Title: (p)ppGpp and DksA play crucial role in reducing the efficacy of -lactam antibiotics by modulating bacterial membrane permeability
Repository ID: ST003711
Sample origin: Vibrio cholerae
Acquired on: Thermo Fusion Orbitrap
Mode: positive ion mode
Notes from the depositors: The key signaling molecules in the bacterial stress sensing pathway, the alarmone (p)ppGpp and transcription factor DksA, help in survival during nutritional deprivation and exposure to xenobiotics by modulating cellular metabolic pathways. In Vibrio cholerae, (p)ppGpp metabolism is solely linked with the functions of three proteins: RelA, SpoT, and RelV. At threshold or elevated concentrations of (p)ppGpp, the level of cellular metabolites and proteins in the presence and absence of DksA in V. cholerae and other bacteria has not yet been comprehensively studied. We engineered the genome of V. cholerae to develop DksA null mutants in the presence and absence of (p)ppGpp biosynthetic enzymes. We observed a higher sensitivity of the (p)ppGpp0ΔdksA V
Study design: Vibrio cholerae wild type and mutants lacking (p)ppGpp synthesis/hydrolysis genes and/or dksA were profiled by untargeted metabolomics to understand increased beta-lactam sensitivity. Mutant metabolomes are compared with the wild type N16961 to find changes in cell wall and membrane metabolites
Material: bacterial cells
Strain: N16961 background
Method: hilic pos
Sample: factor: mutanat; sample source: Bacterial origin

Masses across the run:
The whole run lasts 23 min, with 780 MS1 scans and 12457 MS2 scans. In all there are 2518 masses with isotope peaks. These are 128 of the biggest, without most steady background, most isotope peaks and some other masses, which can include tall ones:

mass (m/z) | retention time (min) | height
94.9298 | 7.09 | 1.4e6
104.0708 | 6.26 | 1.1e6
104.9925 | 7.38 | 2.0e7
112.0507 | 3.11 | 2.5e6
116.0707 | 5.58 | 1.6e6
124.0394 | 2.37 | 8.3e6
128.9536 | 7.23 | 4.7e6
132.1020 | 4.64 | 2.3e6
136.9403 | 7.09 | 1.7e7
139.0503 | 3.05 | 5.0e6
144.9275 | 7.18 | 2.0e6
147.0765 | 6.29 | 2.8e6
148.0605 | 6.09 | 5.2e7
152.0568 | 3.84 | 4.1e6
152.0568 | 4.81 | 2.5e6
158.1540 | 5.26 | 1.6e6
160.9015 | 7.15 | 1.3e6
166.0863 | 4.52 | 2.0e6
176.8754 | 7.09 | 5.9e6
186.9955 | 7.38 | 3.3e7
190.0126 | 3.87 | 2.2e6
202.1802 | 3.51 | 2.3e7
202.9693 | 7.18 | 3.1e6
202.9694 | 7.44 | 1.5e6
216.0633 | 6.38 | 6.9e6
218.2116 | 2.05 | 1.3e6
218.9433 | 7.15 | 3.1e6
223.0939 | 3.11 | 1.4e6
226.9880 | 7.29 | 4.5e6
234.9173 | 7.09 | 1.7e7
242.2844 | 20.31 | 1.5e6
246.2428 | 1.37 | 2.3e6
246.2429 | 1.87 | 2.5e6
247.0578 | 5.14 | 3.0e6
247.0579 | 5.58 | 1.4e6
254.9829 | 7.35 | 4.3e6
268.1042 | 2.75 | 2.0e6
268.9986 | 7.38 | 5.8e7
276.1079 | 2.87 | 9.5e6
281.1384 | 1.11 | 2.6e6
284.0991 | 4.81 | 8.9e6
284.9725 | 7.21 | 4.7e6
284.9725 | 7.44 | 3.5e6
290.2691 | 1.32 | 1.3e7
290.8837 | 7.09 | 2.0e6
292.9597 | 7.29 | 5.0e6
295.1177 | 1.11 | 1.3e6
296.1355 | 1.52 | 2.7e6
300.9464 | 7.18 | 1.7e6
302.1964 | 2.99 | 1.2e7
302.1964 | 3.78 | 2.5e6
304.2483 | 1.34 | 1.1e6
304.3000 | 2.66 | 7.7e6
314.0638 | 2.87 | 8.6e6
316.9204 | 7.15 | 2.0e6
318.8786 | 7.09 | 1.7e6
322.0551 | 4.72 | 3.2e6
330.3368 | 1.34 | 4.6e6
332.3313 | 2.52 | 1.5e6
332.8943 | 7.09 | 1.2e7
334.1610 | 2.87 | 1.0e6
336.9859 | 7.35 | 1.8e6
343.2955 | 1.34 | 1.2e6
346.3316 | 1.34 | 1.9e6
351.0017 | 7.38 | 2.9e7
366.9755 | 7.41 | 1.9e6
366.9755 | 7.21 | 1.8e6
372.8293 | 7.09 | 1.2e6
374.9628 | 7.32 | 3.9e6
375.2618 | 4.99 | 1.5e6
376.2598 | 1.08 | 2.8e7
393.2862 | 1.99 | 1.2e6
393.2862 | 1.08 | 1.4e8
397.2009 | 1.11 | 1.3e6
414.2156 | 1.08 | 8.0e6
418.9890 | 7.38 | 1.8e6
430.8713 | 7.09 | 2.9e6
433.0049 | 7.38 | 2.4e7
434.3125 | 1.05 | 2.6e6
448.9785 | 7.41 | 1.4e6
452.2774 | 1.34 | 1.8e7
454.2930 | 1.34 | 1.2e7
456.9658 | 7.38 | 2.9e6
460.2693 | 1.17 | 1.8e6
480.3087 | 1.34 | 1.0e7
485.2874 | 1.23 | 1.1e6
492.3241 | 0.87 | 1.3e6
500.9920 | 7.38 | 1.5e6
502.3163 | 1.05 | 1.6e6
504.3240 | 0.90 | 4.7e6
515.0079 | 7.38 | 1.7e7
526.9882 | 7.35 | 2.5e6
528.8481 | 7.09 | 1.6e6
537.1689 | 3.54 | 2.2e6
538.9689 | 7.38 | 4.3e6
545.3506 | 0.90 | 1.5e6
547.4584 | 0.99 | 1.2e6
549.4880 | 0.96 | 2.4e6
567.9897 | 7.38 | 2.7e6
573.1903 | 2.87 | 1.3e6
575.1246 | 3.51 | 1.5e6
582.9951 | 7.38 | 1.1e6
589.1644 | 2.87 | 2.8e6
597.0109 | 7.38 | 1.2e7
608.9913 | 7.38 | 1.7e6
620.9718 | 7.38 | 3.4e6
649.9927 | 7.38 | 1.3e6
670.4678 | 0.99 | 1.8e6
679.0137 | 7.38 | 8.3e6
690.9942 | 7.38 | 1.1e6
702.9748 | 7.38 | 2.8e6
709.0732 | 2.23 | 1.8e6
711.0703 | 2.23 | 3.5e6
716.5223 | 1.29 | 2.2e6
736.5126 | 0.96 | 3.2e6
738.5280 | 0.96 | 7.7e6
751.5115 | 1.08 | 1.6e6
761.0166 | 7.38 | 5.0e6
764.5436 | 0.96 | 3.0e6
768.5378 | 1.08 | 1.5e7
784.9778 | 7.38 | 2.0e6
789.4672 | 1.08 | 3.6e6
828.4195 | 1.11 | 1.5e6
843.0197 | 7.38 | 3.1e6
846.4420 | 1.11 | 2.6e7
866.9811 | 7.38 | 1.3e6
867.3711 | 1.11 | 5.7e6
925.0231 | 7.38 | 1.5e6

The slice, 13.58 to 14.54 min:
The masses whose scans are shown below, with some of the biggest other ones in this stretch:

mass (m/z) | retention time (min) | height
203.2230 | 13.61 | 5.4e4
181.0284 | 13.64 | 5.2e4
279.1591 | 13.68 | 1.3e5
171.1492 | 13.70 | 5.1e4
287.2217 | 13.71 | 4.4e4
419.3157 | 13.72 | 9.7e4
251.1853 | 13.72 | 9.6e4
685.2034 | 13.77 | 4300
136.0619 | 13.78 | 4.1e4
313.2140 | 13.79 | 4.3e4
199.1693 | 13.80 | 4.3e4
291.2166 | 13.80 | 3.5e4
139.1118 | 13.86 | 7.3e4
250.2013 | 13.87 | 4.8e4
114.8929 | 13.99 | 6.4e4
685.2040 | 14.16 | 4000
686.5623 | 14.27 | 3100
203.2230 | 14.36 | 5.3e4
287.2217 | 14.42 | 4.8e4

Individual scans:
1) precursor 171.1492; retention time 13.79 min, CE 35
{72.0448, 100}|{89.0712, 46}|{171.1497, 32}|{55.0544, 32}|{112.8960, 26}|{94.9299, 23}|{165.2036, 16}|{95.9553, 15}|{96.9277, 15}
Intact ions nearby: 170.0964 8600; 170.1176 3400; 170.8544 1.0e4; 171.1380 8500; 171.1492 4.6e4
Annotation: Tentatively 3-Cyclohexyl-1,1-dimethylurea, CN(C)C(=O)NC1CCCCC1 (C9H18N2O, [M+H]+).
Possible structures for C9H18N2O [M+H]+ (probability): 3-Cyclohexyl-1,1-dimethylurea, CN(C)C(=O)NC1CCCCC1 59%; N,N,4,4,6-pentamethyl-5,6-dihydro-1,3-oxazin-2-amine, CC1CC(C)(C)N=C(N(C)C)O1 5%; other 36%
Peaks: 55.0544 C4H7+ (C5H12N2O lost); 72.0448 C3H6NO+ (C6H13N lost); 89.0712 C3H9N2O+ (C6H10 lost); 171.1497 C9H19N2O+ precursor

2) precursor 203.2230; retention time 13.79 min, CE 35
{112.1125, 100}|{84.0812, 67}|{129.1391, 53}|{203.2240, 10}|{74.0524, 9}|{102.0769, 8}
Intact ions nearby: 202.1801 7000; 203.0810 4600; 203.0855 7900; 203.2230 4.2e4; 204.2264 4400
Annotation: Tentatively Spermine, NCCCNCCCCNCCCN (C10H26N4, [M+H]+). Likely class: Organonitrogen compounds.
Possible structures for C10H26N4 [M+H]+ (probability): Spermine, NCCCNCCCCNCCCN 57%; other 43%
Peaks: 84.0812 C5H10N+; 129.1391 C7H17N2+ (C3H10N2 lost); 203.2240 C10H27N4+ precursor

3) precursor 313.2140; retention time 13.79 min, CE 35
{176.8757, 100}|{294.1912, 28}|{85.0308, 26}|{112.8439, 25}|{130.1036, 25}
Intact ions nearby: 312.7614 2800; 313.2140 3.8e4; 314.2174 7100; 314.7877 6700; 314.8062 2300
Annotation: Ion formula C16H34KO3+; adduct and structure open. This ion alone may not settle the call. Much of the strong signal is not assigned to this ion.

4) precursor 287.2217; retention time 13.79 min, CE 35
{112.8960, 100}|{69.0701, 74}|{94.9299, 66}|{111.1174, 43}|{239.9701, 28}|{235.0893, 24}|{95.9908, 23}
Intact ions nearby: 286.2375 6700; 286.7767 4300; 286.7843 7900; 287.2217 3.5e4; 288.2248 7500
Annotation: [M+H]+ of C16H30O4, probably 2,2,4-Trimethyl-1,3-pentadienol diisobutyrate, CC(C)C(=O)OCC(C)(C)C(OC(=O)C(C)C)C(C)C. Much of the strong signal is not assigned to this ion.

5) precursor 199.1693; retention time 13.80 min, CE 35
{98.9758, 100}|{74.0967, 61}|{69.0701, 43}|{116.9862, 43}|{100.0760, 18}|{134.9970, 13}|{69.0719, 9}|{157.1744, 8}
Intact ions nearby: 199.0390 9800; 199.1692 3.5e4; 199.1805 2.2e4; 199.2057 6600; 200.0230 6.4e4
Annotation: Tentative composition C12H23O2+. Much of the strong signal is not assigned to this ion. The spectrum may be mixed.

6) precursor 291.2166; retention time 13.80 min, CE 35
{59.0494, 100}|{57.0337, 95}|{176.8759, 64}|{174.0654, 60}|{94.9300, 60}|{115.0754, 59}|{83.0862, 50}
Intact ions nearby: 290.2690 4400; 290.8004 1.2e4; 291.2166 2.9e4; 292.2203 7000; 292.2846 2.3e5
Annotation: Tentative composition C15H31O5+.
Possible structures for C15H30O5 [M+H]+ (probability): CC(C)CC(O)COCC(C)OCC(C)OCC1CO1 14%; 2-[2-[2-(2-prop-2-enoxypropoxy)propoxy]propoxy]propan-1-ol, C=CCOC(C)COC(C)COC(C)COC(C)CO 7%; other 79%
Peaks: 57.0337 C3H5O+; 59.0494 C3H7O+; 83.0862 C6H11+; 115.0754 C6H11O2+ (C9H20O3 lost)

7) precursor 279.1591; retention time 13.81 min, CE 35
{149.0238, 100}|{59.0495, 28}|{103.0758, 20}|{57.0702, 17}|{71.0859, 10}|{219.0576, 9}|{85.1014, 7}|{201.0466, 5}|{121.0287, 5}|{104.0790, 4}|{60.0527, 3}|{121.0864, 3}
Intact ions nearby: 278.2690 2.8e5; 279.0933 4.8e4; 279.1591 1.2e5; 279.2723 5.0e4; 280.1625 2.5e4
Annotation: C16H23O4+; most likely C16H22O4 as [M+H]+. No structure assigned. The spectrum may be mixed.
Possible structures for C16H22O4 [M+H]+ (probability): Diisobutyl phthalate, CC(C)COC(=O)c1ccccc1C(=O)OCC(C)C 21%; Octyl hydrogen phthalate, CCCCCCCCOC(=O)c1ccccc1C(=O)O 9%; Dibutyl phthalate, CCCCOC(=O)c1ccccc1C(=O)OCCCC 6%; other 64%
Peaks: 57.0702 C4H9+; 59.0495 C3H7O+; 71.0859 C5H11+; 85.1014 C6H13+ (C10H10O4 lost); 103.0758 C5H11O2+ (C11H12O2 lost); 121.0287 C7H5O2+ (C9H18O2 lost); 149.0238 C8H5O3+ (C8H18O lost)

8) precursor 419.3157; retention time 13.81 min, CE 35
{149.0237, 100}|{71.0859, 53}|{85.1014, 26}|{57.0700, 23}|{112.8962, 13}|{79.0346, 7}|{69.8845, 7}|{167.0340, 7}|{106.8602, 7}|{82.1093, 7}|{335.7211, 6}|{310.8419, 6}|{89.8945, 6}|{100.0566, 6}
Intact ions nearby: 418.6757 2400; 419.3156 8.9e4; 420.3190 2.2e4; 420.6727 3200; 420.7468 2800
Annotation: Candidate ion formulas, none certain: C26H43O4+, score 0.83. If C26H43O4+: assigned ions: 167.0340 C8H7O4+, 149.0237 C8H5O3+, 85.1014 C6H13+, 71.0859 C5H11+, 57.0700 C4H9+.

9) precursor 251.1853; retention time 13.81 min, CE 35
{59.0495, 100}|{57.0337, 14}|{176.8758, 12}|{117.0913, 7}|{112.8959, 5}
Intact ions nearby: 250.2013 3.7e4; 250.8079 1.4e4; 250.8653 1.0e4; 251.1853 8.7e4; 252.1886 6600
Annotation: Tentatively Tetrapropylene glycol, CC(O)COC(C)COC(C)COC(C)CO (C12H26O5, [M+H]+).
Possible structures for C12H26O5 [M+H]+ (probability): Tetrapropylene glycol, CC(O)COC(C)COC(C)COC(C)CO 53%; CC(O)COC(C)COCC(C)OCC(C)O 6%; 1-[2-[2-(2-hydroxypropoxy)propoxy]propoxy]propan-2-ol, CC(O)COCC(C)OCC(C)OCC(C)O 5%; CC(O)COCC(C)OC(C)COCC(C)O 5%; 3-[3-[3-(3-hydroxypropoxy)propoxy]propoxy]propan-1-ol, OCCCOCCCOCCCOCCCO 5%; other 26%
Peaks: 57.0337 C3H5O+; 59.0495 C3H7O+ (C9H20O4 lost); 117.0913 C6H13O2+ (C6H14O3 lost)

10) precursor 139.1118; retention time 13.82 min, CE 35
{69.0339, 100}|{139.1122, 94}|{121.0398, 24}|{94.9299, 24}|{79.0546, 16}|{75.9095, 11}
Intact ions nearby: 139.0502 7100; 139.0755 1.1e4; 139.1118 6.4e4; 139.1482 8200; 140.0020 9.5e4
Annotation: [M+H]+ of C9H14O; a weak lead is Isophorone, CC1=CC(=O)CC(C)(C)C1 or something close to it.
Possible structures for C9H14O [M+H]+ (probability): Isophorone, CC1=CC(=O)CC(C)(C)C1 48%; Nona-2,5-dien-4-one, CC=CC(=O)C=CCCC 3%; other 49%
Peaks: 69.0339 C4H5O+ (C5H10 lost); 79.0546 C6H7+ (C3H8O lost); 139.1122 C9H15O+ precursor

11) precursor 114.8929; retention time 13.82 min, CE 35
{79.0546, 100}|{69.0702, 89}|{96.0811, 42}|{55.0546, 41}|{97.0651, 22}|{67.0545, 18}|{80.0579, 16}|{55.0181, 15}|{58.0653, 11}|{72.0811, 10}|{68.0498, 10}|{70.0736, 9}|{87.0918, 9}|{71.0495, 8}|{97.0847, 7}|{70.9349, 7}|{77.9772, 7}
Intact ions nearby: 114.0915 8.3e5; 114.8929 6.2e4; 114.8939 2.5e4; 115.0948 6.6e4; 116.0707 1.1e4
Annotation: No annotation. The spectrum may be mixed.

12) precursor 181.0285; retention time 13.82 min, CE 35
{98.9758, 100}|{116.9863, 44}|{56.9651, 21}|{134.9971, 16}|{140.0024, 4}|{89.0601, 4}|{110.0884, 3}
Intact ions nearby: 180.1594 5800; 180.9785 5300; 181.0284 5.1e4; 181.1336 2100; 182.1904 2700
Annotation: Reads as inorganic or metal-containing ion.

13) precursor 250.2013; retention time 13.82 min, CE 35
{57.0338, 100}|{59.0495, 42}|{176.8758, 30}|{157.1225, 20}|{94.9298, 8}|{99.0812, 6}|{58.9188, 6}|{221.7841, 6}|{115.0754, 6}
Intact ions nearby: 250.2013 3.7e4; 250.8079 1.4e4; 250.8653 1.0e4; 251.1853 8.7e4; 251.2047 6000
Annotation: Tentative composition C12H28NO4+.
Possible structures for C12H24O4 [M+NH4]+ (probability): C=CCOCC(C)OCC(C)OCC(C)O 31%; 2-[2-(2-prop-2-enoxypropoxy)propoxy]propan-1-ol, C=CCOC(C)COC(C)COC(C)CO 5%; other 64%
Peaks: 57.0338 C3H5O+; 59.0495 C3H7O+ (C9H21NO3 lost); 99.0812 C6H11O+; 115.0754 C6H11O2+; 157.1225 C9H17O2+

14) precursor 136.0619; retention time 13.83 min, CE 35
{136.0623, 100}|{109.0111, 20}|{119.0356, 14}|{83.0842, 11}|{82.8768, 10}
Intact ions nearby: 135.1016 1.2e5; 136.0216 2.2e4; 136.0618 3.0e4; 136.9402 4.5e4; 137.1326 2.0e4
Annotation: Ion formula C5H6N5+; adduct and structure open. The spectrum may be mixed.

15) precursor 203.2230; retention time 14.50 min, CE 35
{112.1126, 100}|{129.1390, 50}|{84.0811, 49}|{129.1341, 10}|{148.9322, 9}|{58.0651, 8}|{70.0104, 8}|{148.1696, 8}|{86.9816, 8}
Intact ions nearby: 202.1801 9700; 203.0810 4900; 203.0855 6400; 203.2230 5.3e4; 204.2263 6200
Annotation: Ion formula C10H27N4+; adduct and structure open. This scan alone may not settle the call. Much of the strong signal is not assigned to this ion.

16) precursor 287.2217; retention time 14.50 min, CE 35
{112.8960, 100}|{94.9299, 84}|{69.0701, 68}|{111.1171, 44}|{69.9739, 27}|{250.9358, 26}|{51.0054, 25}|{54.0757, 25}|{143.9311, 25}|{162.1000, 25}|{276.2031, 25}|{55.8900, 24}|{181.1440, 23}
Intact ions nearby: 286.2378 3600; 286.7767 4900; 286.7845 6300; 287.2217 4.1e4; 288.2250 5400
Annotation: Ion formula C16H31O4+; adduct and structure open. This scan alone may not settle the call. Much of the strong signal is not assigned to this ion.

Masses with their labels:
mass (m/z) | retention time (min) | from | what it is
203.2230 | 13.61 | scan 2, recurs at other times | tentatively Spermine, C10H26N4 [M+H]+ (perhaps background, or a peak's tail)
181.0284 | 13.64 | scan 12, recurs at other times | probably an inorganic or metal-containing ion (perhaps background, or a peak's tail)
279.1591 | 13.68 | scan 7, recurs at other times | probably C16H22O4 [M+H]+ (the spectrum may be mixed) (perhaps background, or a peak's tail)
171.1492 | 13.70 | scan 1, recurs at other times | tentatively 3-Cyclohexyl-1,1-dimethylurea, C9H18N2O [M+H]+ (perhaps background, or a peak's tail)
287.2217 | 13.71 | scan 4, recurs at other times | likely 2,2,4-Trimethyl-1,3-pentadienol diisobutyrate, C16H30O4 [M+H]+ (the spectrum may be mixed), usually a lab contaminant (perhaps background, or a peak's tail)
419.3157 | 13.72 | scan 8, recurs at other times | unassigned (perhaps background, or a peak's tail)
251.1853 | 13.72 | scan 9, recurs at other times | tentatively Tetrapropylene glycol, C12H26O5 [M+H]+, usually a lab contaminant (perhaps background, or a peak's tail)
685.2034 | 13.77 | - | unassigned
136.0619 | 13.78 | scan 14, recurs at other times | probably C5H6N5+ (the spectrum may be mixed) (perhaps background, or a peak's tail)
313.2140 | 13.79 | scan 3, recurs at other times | probably C16H34KO3+ (the spectrum may be mixed) (perhaps background, or a peak's tail)
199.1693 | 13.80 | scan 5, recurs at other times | tentatively C12H23O2+ (the spectrum may be mixed) (perhaps background, or a peak's tail)
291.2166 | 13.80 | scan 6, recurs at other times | tentatively C15H31O5+ (perhaps background, or a peak's tail)
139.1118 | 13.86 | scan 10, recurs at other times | tentatively Isophorone or an isomer, C9H14O [M+H]+ (perhaps background, or a peak's tail)
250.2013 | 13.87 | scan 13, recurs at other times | tentatively C12H28NO4+ (perhaps background, or a peak's tail)
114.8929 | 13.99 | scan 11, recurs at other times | unassigned (perhaps background, or a peak's tail)
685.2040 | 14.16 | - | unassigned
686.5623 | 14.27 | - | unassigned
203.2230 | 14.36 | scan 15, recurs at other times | probably C10H27N4+ (the spectrum may be mixed) (perhaps background, or a peak's tail)
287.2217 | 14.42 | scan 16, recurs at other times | probably C16H31O4+ (the spectrum may be mixed) (perhaps background, or a peak's tail)